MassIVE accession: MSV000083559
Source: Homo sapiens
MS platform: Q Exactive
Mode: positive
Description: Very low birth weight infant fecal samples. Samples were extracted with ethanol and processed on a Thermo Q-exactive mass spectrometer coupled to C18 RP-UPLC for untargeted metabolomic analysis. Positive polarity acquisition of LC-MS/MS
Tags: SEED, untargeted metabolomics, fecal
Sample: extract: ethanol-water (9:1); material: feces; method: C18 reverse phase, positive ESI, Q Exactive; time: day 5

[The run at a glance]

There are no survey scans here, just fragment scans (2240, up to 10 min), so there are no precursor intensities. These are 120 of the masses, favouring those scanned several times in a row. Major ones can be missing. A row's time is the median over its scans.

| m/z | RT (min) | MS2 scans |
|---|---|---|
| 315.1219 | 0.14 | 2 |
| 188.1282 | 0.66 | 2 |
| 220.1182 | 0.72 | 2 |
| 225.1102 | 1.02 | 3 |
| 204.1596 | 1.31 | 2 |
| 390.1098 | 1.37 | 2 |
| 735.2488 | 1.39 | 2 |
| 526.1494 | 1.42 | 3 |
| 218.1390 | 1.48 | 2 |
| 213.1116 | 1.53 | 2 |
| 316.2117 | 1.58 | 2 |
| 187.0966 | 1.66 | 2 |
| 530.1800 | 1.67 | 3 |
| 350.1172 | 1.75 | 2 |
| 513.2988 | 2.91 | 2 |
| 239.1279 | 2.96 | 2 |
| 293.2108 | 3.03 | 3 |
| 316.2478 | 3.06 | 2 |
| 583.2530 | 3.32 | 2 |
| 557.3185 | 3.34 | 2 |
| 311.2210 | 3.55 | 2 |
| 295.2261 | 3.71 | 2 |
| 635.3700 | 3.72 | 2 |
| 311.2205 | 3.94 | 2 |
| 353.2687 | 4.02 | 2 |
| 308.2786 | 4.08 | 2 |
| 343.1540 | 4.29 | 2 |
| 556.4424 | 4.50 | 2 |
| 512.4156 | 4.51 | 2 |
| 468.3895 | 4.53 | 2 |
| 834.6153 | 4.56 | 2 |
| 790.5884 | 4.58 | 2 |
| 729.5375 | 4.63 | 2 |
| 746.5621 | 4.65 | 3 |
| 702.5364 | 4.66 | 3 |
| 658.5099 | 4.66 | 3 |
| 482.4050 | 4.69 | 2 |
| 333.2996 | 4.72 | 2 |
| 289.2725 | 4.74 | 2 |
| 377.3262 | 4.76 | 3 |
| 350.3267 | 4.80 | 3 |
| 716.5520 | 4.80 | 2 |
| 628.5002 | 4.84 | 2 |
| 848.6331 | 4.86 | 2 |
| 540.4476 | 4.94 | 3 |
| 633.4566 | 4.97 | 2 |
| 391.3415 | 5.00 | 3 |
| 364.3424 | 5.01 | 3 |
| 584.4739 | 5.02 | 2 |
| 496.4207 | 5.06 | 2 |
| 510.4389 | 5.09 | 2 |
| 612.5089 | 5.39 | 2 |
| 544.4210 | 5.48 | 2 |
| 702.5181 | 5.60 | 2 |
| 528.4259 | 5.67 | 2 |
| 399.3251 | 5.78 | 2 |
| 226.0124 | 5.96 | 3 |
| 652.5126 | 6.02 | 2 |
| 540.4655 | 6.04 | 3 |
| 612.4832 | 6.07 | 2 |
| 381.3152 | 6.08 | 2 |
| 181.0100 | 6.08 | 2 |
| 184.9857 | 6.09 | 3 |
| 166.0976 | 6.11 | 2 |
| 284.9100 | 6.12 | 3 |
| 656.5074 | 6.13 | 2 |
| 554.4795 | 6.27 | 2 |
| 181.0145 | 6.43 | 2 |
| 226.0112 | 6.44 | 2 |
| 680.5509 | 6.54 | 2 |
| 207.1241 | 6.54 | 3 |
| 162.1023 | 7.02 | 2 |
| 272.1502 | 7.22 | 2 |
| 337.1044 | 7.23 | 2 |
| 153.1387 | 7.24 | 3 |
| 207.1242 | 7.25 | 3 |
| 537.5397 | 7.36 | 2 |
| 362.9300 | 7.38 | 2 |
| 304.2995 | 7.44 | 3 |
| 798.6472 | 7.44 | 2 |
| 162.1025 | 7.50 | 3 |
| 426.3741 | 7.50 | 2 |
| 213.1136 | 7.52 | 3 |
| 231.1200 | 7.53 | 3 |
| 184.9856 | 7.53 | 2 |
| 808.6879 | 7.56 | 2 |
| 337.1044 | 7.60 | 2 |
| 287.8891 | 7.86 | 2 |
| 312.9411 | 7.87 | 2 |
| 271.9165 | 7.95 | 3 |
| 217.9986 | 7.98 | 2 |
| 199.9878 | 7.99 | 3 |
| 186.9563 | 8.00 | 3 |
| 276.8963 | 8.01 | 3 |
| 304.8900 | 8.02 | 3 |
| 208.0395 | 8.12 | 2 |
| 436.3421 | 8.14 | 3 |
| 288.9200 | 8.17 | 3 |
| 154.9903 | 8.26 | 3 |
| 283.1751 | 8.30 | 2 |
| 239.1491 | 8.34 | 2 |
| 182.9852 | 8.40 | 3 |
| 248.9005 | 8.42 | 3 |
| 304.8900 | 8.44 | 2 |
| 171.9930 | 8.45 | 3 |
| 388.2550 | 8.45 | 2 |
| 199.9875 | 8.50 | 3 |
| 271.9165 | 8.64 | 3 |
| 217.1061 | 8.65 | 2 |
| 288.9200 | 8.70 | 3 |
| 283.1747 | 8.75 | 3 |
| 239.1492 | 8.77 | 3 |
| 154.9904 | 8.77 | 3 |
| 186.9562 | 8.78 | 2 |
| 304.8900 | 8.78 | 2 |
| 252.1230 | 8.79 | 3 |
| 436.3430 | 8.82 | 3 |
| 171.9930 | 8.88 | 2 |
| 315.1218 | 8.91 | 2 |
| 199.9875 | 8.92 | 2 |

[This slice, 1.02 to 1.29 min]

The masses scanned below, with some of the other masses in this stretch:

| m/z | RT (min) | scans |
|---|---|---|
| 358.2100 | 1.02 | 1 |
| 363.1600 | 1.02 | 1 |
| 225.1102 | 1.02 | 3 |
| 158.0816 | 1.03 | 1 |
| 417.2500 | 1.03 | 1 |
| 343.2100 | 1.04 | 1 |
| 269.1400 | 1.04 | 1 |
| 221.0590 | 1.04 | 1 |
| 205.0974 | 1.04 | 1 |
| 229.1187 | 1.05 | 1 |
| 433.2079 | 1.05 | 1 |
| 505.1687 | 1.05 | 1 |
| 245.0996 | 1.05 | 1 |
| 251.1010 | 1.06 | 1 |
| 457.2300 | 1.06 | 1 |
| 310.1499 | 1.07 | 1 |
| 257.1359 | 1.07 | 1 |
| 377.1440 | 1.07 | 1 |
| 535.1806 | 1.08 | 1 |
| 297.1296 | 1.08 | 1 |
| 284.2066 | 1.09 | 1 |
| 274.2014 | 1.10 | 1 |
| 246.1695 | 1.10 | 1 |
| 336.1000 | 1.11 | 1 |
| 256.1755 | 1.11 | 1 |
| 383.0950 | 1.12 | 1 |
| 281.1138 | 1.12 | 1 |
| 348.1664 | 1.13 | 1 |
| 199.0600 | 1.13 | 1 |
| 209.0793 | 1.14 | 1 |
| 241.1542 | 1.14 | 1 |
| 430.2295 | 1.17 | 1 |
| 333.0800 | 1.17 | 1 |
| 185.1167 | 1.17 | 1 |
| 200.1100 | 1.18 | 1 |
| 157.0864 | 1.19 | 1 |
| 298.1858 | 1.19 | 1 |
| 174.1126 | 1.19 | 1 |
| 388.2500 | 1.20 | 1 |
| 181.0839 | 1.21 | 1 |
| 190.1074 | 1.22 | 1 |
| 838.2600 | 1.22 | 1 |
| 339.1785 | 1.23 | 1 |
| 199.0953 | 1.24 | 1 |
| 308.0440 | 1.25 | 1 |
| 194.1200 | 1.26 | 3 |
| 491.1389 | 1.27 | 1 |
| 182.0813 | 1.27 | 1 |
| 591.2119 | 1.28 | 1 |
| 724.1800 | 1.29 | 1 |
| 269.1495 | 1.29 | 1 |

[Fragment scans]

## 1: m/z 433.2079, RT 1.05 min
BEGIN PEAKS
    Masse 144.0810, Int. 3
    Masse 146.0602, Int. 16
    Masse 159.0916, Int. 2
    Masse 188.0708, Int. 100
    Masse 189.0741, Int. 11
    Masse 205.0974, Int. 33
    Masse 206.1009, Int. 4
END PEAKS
Likely formula C21H28N4O6 ([M+H]+, ion C21H29N4O6+).
Assigned peaks: 146.0602 C9H8NO+ | 188.0708 C11H10NO2+ | 205.0974 C11H13N2O2+

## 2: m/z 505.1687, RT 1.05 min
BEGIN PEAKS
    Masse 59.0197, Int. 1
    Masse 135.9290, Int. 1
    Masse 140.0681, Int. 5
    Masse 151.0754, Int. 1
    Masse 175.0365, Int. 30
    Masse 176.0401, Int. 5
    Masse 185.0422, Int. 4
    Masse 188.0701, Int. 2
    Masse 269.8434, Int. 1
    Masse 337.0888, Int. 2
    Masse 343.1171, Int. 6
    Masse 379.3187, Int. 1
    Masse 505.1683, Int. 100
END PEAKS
Likely formula C23H30O11 ([M+Na]+, ion C23H30NaO11+).
Assigned peaks: 151.0754 C9H11O2+ | 175.0365 C8H8NaO3+ | 185.0422 C6H10NaO5+ | 337.0888 C14H18NaO8+ | 505.1683 C23H30NaO11+ precursor
Possible structures for C23H30O11 [M+Na]+ (probability): COc1cc(C(CO)C(O)c2ccc(OC3OC(CO)C(O)C(O)C3O)c(OC)c2)ccc1O (0.15) | something else (0.85)

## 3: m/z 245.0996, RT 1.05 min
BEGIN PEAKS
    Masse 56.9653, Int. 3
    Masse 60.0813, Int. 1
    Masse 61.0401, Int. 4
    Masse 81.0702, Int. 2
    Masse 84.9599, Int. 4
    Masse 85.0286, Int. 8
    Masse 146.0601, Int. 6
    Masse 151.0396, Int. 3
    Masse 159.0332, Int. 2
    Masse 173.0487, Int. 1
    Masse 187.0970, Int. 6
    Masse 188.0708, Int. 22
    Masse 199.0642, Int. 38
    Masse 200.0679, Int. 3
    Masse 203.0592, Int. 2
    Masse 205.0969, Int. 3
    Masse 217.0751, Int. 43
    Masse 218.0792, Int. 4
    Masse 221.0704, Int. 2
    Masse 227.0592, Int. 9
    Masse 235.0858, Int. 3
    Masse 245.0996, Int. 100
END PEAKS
Best ion formula, uncertain: C9H18NaO6+. This scan alone may not settle the call.

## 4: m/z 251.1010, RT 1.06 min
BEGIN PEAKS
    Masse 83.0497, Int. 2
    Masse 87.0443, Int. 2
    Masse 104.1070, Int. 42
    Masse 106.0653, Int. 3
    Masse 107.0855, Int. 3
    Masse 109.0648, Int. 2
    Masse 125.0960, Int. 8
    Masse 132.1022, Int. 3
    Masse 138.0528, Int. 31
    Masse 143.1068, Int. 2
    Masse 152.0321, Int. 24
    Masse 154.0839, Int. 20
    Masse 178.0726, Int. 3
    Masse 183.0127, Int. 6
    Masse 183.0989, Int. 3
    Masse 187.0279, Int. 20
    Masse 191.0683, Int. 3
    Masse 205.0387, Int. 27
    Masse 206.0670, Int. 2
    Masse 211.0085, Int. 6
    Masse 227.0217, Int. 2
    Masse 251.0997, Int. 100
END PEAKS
Likely formula C10H16N2O4 ([M+Na]+, ion C10H16N2NaO4+). Another ion of the same compound would help confirm this.
Assigned peaks: 83.0497 C5H7O+ | 87.0443 C4H7O2+ | 104.1070 C5H14NO+ | 106.0653 C7H8N+ | 107.0855 C8H11+ | 109.0648 C7H9O+ | 125.0960 C8H13O+ | 132.1022 C6H14NO2+ | 138.0528 C5H9NNaO2+ | 143.1068 C8H15O2+ | 152.0321 C5H7NNaO3+ (C5H9NO lost) | 154.0839 C6H13NNaO2+ (C4H3NO2 lost) | 183.0989 C8H16NaO3+ (C2N2O lost) | 191.0683 C9H12NaO3+ (CH4N2O lost) | 251.0997 C10H16N2NaO4+ precursor

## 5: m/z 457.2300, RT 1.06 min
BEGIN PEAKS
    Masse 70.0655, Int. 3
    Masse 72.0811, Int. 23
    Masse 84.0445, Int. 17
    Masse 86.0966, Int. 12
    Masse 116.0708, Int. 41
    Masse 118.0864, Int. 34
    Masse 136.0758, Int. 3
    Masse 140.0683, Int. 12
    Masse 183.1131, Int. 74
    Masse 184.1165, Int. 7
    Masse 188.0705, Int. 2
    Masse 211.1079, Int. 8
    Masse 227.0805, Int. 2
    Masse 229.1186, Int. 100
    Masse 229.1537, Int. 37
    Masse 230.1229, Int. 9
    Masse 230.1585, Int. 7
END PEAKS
Appears at about the same time as scan 4, and together they fit one molecule, C10H16N2O4, as [M+Na]+ there and [2M+H]+ here. That would make the ion C20H33N4O8+.
Assigned peaks: 72.0811 C4H10N+ | 84.0445 C4H6NO+ | 86.0966 C5H12N+ | 116.0708 C5H10NO2+ | 118.0864 C5H12NO2+ | 183.1131 C9H15N2O2+ | 211.1079 C10H15N2O3+ | 229.1186 C10H17N2O4+ | 229.1537 C11H21N2O3+

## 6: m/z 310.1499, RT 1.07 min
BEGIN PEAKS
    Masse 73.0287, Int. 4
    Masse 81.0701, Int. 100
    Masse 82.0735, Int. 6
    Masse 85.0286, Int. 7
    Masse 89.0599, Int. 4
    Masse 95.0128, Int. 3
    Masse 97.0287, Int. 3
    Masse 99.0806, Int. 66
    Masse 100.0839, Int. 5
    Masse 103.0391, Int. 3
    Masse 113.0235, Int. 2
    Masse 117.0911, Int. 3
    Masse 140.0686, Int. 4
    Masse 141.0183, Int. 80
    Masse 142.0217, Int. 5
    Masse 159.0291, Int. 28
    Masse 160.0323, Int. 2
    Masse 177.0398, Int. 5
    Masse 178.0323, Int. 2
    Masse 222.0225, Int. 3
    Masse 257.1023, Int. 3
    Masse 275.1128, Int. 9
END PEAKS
Likely formula C12H20O8 ([M+NH4]+, ion C12H24NO8+).
Assigned peaks: 81.0701 C6H9+ | 85.0286 C4H5O2+ | 99.0806 C6H11O+ | 141.0183 C6H5O4+ | 159.0291 C6H7O5+ | 177.0398 C6H9O6+ | 275.1128 C12H19O7+ (H2O + NH3 lost)
Possible structures for C12H20O8 [M+NH4]+ (probability): O=C(O)C1OC(OC2CCCCC2O)C(O)C(O)C1O (0.10) | O=C(O)C1OC(OC2CCC(O)CC2)C(O)C(O)C1O (in silico) (0.04) | something else (0.86)

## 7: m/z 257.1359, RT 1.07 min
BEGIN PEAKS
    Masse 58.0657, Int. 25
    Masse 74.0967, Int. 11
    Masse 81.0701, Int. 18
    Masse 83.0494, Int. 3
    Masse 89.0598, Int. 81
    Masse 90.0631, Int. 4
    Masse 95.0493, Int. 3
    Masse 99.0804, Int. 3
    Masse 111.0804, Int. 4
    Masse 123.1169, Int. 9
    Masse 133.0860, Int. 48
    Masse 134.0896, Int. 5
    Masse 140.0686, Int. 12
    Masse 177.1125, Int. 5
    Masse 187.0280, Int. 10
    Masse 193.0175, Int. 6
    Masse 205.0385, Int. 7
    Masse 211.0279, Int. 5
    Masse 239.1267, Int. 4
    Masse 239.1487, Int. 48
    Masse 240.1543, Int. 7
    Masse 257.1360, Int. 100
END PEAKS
By mass alone: 133.0860 C6H13O3+, 89.0598 C4H9O2+, 81.0701 C6H9+, 74.0967 C4H12N+, 58.0657 C3H8N+. Often a marker: 133.0860 (polyethylene glycol unit), 89.0598 (polyethylene glycol unit); isomers are possible. No confident formula. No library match.

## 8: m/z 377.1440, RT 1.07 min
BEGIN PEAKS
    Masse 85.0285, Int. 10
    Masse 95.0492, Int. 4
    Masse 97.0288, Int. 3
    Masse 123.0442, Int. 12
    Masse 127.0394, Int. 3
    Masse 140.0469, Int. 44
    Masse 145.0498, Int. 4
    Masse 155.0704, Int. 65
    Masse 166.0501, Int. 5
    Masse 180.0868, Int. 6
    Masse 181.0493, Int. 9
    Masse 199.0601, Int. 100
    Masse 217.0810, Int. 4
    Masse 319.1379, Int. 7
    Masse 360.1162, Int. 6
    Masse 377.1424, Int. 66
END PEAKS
Best ion formula, uncertain: C16H25O10+.
Assigned peaks: 85.0285 C4H5O2+ | 95.0492 C6H7O+ | 123.0442 C7H7O2+ | 140.0469 C7H8O3+• | 155.0704 C8H11O3+ | 181.0493 C9H9O4+ | 199.0601 C9H11O5+ | 319.1379 C14H23O8+ (C2H2O2 lost) | 377.1424 C16H25O10+ precursor

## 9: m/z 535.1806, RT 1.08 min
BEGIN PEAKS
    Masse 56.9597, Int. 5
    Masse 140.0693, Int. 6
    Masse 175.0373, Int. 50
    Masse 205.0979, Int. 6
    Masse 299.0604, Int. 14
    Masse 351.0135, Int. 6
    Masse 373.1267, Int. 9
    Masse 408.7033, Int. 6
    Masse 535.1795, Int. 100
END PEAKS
Likely formula C24H32O12 ([M+Na]+, ion C24H32NaO12+).
Assigned peaks: 175.0373 C8H8NaO3+ | 299.0604 C9H15O11+ | 373.1267 C18H22NaO7+ | 535.1795 C24H32NaO12+ precursor

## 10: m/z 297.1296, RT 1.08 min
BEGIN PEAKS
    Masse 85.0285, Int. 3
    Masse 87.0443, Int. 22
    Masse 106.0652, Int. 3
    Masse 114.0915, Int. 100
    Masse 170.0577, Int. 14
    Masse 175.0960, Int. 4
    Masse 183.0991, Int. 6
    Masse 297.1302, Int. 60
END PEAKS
Tentative formulas, best first: C10H21N2O8+ 0.68. Assuming C10H21N2O8+: assigned product ions: 114.0915 C6H12NO+, 87.0443 C4H7O2+. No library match.

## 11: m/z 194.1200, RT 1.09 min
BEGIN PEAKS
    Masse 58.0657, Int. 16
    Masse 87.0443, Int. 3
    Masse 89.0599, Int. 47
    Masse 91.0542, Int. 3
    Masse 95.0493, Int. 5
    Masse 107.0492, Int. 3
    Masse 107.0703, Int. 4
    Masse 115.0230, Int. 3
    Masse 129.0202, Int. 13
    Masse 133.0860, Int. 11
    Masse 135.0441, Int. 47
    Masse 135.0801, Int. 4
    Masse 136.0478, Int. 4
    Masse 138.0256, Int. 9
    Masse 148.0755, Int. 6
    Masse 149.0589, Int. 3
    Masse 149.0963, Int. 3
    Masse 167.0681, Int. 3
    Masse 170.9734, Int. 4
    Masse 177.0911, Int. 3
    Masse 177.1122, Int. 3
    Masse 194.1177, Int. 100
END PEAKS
Likely formula C11H15NO2 ([M+H]+, ion C11H16NO2+).
Assigned peaks: 58.0657 C3H8N+ | 87.0443 C4H7O2+ | 91.0542 C7H7+ | 95.0493 C6H7O+ (C5H9NO lost) | 107.0492 C7H7O+ (C4H9NO lost) | 135.0441 C8H7O2+ (C3H9N lost) | 135.0801 C9H11O+ (C2H5NO lost) | 148.0755 C9H10NO+ (C2H6O lost) | 149.0589 C9H9O2+ (C2H7N lost) | 149.0963 C10H13O+ (CH3NO lost) | 177.0911 C11H13O2+ (NH3 lost) | 194.1177 C11H16NO2+ precursor

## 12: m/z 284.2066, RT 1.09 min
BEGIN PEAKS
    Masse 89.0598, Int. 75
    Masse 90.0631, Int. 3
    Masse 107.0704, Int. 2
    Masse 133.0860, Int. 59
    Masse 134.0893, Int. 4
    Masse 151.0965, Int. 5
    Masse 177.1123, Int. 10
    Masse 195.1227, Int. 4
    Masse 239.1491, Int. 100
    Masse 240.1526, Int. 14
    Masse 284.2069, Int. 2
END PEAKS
[M+NH4]+ of C12H26O6; best candidate, uncertain: 3,6,9,12,15-Pentaoxaheptadecan-1-ol, CCOCCOCCOCCOCCOCCO.
Assigned peaks: 89.0598 C4H9O2+ | 133.0860 C6H13O3+ | 151.0965 C6H15O4+ | 239.1491 C10H23O6+ (C2H7N lost) | 284.2069 C12H30NO6+ precursor
Possible structures for C12H26O6 [M+NH4]+ (probability): 3,6,9,12,15-Pentaoxaheptadecan-1-ol, CCOCCOCCOCCOCCOCCO (0.55) | something else (0.45)

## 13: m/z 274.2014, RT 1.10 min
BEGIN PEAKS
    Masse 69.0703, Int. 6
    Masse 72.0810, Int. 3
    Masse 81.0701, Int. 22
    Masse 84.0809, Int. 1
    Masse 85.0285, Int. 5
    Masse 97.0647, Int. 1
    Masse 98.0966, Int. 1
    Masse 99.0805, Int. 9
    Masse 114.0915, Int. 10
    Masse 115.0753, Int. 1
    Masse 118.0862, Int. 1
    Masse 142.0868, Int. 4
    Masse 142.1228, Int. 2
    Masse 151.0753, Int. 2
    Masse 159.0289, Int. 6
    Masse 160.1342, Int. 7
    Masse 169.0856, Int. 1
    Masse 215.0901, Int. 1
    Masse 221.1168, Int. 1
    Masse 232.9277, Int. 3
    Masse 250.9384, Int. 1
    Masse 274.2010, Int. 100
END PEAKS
Likely formula C14H27NO4 ([M+H]+, ion C14H28NO4+).
Assigned peaks: 69.0703 C5H9+ | 72.0810 C4H10N+ | 81.0701 C6H9+ | 84.0809 C5H10N+ | 85.0285 C4H5O2+ | 97.0647 C6H9O+ | 98.0966 C6H12N+ | 99.0805 C6H11O+ | 114.0915 C6H12NO+ | 115.0753 C6H11O2+ | 118.0862 C5H12NO2+ | 142.0868 C7H12NO2+ | 142.1228 C8H16NO+ | 160.1342 C8H18NO2+ | 274.2010 C14H28NO4+ precursor

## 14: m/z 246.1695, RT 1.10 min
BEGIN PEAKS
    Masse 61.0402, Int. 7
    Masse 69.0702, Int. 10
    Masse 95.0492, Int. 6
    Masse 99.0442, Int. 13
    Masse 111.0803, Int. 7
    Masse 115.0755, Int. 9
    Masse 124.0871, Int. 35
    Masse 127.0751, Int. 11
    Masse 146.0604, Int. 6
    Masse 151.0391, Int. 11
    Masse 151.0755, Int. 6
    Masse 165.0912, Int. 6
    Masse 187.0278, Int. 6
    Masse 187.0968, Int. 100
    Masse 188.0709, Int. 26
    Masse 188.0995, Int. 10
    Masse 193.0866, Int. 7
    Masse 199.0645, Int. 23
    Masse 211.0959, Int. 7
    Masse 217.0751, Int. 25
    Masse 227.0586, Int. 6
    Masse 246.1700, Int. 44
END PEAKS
Likely formula C12H24NO4 ([M]+, ion C12H24NO4+).
Assigned peaks: 69.0702 C5H9+ | 95.0492 C6H7O+ | 99.0442 C5H7O2+ | 111.0803 C7H11O+ | 115.0755 C6H11O2+ | 127.0751 C7H11O2+ | 151.0755 C9H11O2+ | 165.0912 C10H13O2+ | 187.0968 C9H15O4+ (C3H9N lost) | 246.1700 C12H24NO4+ precursor
Possible structures for C12H24NO4 [M]+ (probability): 2-(6-carboxyhexanoyloxy)ethyl-trimethylazanium, C[N+](C)(C)CCOC(=O)CCCCCC(=O)O (in silico) (0.12) | something else (0.88)

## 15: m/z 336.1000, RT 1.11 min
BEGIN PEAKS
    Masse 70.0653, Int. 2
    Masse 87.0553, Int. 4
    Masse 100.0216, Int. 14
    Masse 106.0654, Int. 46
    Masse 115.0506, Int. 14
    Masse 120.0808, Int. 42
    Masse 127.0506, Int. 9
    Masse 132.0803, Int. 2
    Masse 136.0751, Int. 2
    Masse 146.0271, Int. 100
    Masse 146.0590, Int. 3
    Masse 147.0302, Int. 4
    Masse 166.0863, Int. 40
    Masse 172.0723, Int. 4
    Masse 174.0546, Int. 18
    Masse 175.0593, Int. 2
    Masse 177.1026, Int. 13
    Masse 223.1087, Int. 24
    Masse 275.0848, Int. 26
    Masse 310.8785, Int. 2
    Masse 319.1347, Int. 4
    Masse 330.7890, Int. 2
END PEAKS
By mass alone: 127.0506 C5H7N2O2+, 120.0808 C8H10N+, 115.0506 C4H7N2O2+, 106.0654 C7H8N+. Often a marker: 120.0808 (phenylalanine immonium); isomers are possible. Tentative formulas, best first: C15H18N3O4S+ 0.08. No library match.

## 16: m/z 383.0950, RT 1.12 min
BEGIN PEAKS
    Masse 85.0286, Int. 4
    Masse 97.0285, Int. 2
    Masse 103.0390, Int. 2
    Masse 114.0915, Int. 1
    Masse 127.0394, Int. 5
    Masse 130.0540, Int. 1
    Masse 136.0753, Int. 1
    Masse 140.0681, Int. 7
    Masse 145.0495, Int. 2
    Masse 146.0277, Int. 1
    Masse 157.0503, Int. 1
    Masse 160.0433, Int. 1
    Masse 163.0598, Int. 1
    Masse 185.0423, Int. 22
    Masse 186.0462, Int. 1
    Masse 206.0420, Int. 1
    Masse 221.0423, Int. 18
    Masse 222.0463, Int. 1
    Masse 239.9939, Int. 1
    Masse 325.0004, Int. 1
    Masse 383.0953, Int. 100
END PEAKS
Likely formula C15H20O10 ([M+Na]+, ion C15H20NaO10+).
Assigned peaks: 85.0286 C4H5O2+ | 97.0285 C5H5O2+ | 103.0390 C4H7O3+ | 127.0394 C6H7O3+ | 145.0495 C6H9O4+ | 185.0423 C6H10NaO5+ | 221.0423 C9H10NaO5+ | 383.0953 C15H20NaO10+ precursor
Possible structures for C15H20O10 [M+Na]+ (probability): Benzoic acid + 1O, 2MeO, O-Hex, COc1cc(C(=O)OC2OC(CO)C(O)C(O)C2O)cc(OC)c1O (0.11) | Glucosyringic acid, COc1cc(C(=O)O)cc(OC)c1OC1OC(CO)C(O)C(O)C1O (0.10) | COc1cc(C(=O)OC2OC(CO)C(O)C(O)C2O)cc(O)c1OC (0.06) | something else (0.73)

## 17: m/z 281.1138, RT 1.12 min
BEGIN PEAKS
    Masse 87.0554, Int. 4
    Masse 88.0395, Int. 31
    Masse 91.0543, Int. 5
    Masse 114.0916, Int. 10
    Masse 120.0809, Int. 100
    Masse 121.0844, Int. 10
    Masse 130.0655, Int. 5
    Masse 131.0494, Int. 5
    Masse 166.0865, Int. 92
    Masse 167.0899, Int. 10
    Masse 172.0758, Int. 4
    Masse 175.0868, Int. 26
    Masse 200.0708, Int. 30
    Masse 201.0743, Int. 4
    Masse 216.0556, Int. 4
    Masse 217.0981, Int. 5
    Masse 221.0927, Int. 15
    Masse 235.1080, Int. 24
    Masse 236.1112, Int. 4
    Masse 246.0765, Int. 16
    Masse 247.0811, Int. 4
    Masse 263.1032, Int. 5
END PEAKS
Level 2: Asp-Phe | C13H16N2O5 | [M+H]+ | c1ccccc1CC(NC(=O)C(N)CC(=O)O)C(=O)O Stereochemistry is not determined.
Assigned peaks: 88.0395 C3H6NO2+ | 91.0543 C7H7+ benzyl/tropylium | 120.0809 C8H10N+ phenylalanine immonium | 130.0655 C9H8N+ | 131.0494 C9H7O+ | 166.0865 C9H12NO2+ from *NC(Cc1ccccc1)C(=O)O | 172.0758 C11H10NO+ | 175.0868 C10H11N2O+ | 200.0708 C12H10NO2+ | 217.0981 C12H13N2O2+ (CH2O2 + H2O lost) | 221.0927 C11H13N2O3+ from *C(N)C(=O)NC(Cc1ccccc1)C(=O)O | 235.1080 C12H15N2O3+ (CH2O2 lost) | 246.0765 C13H12NO4+ (H2O + NH3 lost) | 263.1032 C13H15N2O4+ (H2O lost)

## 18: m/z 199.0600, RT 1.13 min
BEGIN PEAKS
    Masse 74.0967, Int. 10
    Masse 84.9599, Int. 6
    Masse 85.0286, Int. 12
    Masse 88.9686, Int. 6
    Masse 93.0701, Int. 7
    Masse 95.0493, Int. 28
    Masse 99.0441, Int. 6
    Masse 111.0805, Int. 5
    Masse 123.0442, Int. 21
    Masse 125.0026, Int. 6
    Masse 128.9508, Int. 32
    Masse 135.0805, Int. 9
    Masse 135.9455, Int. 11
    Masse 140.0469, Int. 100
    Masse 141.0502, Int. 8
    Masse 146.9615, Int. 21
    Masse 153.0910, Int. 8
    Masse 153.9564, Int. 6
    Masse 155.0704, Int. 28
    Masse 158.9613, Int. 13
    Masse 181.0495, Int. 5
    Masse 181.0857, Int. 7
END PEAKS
Tentatively Syringic acid, COc1cc(C(=O)O)cc(OC)c1O or a related isomer (C9H10O5, [M+H]+).
Assigned peaks: 85.0286 C4H5O2+ | 93.0701 C7H9+ | 95.0493 C6H7O+ | 99.0441 C5H7O2+ | 111.0805 C7H11O+ (C2O4 lost) | 123.0442 C7H7O2+ (C2H4O3 lost) | 140.0469 C7H8O3+• | 155.0704 C8H11O3+ (CO2 lost) | 181.0495 C9H9O4+ (H2O lost)
Possible structures for C9H10O5 [M+H]+ (probability): Syringic acid, COc1cc(C(=O)O)cc(OC)c1O (0.27) | 3-Hydroxy-4,5-dimethoxybenzoic acid, COc1cc(C(=O)O)cc(O)c1OC (0.12) | something else (0.61)

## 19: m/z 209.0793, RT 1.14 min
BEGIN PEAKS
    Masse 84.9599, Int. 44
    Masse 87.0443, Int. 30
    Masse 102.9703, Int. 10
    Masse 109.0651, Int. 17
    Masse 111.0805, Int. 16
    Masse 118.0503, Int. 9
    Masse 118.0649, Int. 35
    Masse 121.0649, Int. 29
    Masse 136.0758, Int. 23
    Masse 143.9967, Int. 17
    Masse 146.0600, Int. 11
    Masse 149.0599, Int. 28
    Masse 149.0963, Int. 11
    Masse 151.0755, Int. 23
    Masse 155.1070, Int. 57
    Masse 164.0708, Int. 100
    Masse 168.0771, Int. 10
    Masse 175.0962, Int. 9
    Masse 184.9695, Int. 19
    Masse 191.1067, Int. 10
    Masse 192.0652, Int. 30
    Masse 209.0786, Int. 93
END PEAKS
Composition C9H14NaO4+; not identified further. Another ion of the same compound would help confirm this. Some main peaks are unassigned, so the spectrum may be mixed.

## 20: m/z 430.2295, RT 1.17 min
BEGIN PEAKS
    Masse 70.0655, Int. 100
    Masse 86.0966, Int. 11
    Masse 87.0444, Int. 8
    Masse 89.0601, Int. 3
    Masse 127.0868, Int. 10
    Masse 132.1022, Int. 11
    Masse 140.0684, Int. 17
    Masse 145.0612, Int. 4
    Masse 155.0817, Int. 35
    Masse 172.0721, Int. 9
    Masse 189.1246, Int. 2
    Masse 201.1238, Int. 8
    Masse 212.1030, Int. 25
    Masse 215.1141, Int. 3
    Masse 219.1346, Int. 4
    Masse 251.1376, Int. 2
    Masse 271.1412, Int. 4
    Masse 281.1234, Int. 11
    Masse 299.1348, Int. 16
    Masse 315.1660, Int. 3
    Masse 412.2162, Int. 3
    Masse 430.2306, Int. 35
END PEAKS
Best ion formula, uncertain: C18H32N5O7+.
Assigned peaks: 70.0655 C4H8N+ | 86.0966 C5H12N+ | 87.0444 C4H7O2+ | 127.0868 C6H11N2O+ | 132.1022 C6H14NO2+ | 140.0684 C5H8N4O+• | 155.0817 C7H11N2O2+ | 172.0721 C6H10N3O3+ | 201.1238 C9H17N2O3+ | 212.1030 C9H14N3O3+ | 219.1346 C9H19N2O4+ | 281.1234 C12H17N4O4+ | 299.1348 C12H19N4O5+ | 430.2306 C18H32N5O7+ precursor

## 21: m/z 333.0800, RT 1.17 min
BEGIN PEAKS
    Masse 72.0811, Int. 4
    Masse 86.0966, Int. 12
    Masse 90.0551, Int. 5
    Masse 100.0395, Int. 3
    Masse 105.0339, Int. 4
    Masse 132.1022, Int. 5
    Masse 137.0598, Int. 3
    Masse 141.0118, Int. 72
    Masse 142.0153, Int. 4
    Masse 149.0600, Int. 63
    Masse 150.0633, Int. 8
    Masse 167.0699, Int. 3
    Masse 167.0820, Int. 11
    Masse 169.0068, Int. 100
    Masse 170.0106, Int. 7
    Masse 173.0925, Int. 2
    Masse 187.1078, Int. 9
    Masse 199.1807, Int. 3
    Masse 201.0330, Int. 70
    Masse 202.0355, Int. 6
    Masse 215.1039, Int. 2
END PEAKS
By mass alone: 132.1022 C6H14NO2+, 86.0966 C5H12N+. No confident formula. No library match.

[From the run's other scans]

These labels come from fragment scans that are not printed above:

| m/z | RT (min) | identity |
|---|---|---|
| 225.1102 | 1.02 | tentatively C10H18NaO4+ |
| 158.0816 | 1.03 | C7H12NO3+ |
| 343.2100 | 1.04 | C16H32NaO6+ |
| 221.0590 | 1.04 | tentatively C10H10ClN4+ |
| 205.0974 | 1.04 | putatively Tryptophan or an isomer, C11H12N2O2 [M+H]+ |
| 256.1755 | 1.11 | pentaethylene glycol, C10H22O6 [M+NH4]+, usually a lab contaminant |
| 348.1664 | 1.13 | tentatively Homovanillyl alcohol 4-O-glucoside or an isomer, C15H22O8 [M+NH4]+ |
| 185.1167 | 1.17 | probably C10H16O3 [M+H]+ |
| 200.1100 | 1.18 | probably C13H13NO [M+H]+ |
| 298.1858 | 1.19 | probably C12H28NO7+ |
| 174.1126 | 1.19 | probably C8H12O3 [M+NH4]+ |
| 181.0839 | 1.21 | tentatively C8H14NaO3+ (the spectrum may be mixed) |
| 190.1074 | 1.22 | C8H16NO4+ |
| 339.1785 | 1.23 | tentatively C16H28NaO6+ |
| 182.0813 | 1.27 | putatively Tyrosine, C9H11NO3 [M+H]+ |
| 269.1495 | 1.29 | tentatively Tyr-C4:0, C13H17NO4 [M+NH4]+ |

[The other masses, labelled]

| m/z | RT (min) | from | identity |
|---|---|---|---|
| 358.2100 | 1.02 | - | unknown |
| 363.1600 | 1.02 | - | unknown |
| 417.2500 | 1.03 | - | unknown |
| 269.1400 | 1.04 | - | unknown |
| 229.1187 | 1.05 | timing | probably [M+H]+ of the molecule that gives 251.1010 (C10H16N2O4) |
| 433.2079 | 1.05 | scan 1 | probably C21H28N4O6 [M+H]+ |
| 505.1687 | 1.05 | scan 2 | probably C23H30O11 [M+Na]+ |
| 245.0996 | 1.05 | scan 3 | tentatively C9H18NaO6+ |
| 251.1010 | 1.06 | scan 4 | probably C10H16N2O4 [M+Na]+ |
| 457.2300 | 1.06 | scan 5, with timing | probably [2M+H]+ of the molecule that gives 251.1010 (C10H16N2O4) |
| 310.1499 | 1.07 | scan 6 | probably C12H20O8 [M+NH4]+ |
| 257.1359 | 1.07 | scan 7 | unknown |
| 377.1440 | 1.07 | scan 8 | tentatively C16H25O10+ |
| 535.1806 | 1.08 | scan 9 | probably C24H32O12 [M+Na]+ |
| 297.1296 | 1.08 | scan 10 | unknown |
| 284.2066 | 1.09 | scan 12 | tentatively 3,6,9,12,15-Pentaoxaheptadecan-1-ol, C12H26O6 [M+NH4]+, usually a lab contaminant |
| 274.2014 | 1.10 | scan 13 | probably C14H27NO4 [M+H]+ |
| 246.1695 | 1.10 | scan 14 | probably C12H24NO4 [M]+ |
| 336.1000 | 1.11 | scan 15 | unknown |
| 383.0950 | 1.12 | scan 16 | probably C15H20O10 [M+Na]+ |
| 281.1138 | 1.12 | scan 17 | putatively Asp-Phe, C13H16N2O5 [M+H]+ |
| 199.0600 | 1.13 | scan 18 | tentatively Syringic acid or an isomer, C9H10O5 [M+H]+ |
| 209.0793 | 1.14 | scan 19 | probably C9H14NaO4+ (the spectrum may be mixed) |
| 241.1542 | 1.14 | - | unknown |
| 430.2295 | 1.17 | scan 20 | tentatively C18H32N5O7+ |
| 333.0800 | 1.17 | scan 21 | unknown |
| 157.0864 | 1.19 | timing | probably [M+H]+ of the molecule that gives 174.1126 (C8H12O3) |
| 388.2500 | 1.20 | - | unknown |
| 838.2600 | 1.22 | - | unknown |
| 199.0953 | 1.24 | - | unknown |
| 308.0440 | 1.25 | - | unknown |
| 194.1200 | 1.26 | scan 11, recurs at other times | probably C11H15NO2 [M+H]+ (perhaps background, or a peak's tail) |
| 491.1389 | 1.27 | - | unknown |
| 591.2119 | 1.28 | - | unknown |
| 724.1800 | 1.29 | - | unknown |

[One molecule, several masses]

- At 1.06 min, 3 masses probably come from one molecule, C10H16N2O4: 251.1010 [M+Na]+, 229.1187 [M+H]+ and 457.2300 [2M+H]+.
- At 1.19 min, 2 masses probably come from one molecule, C8H12O3: 174.1126 [M+NH4]+ and 157.0864 [M+H]+.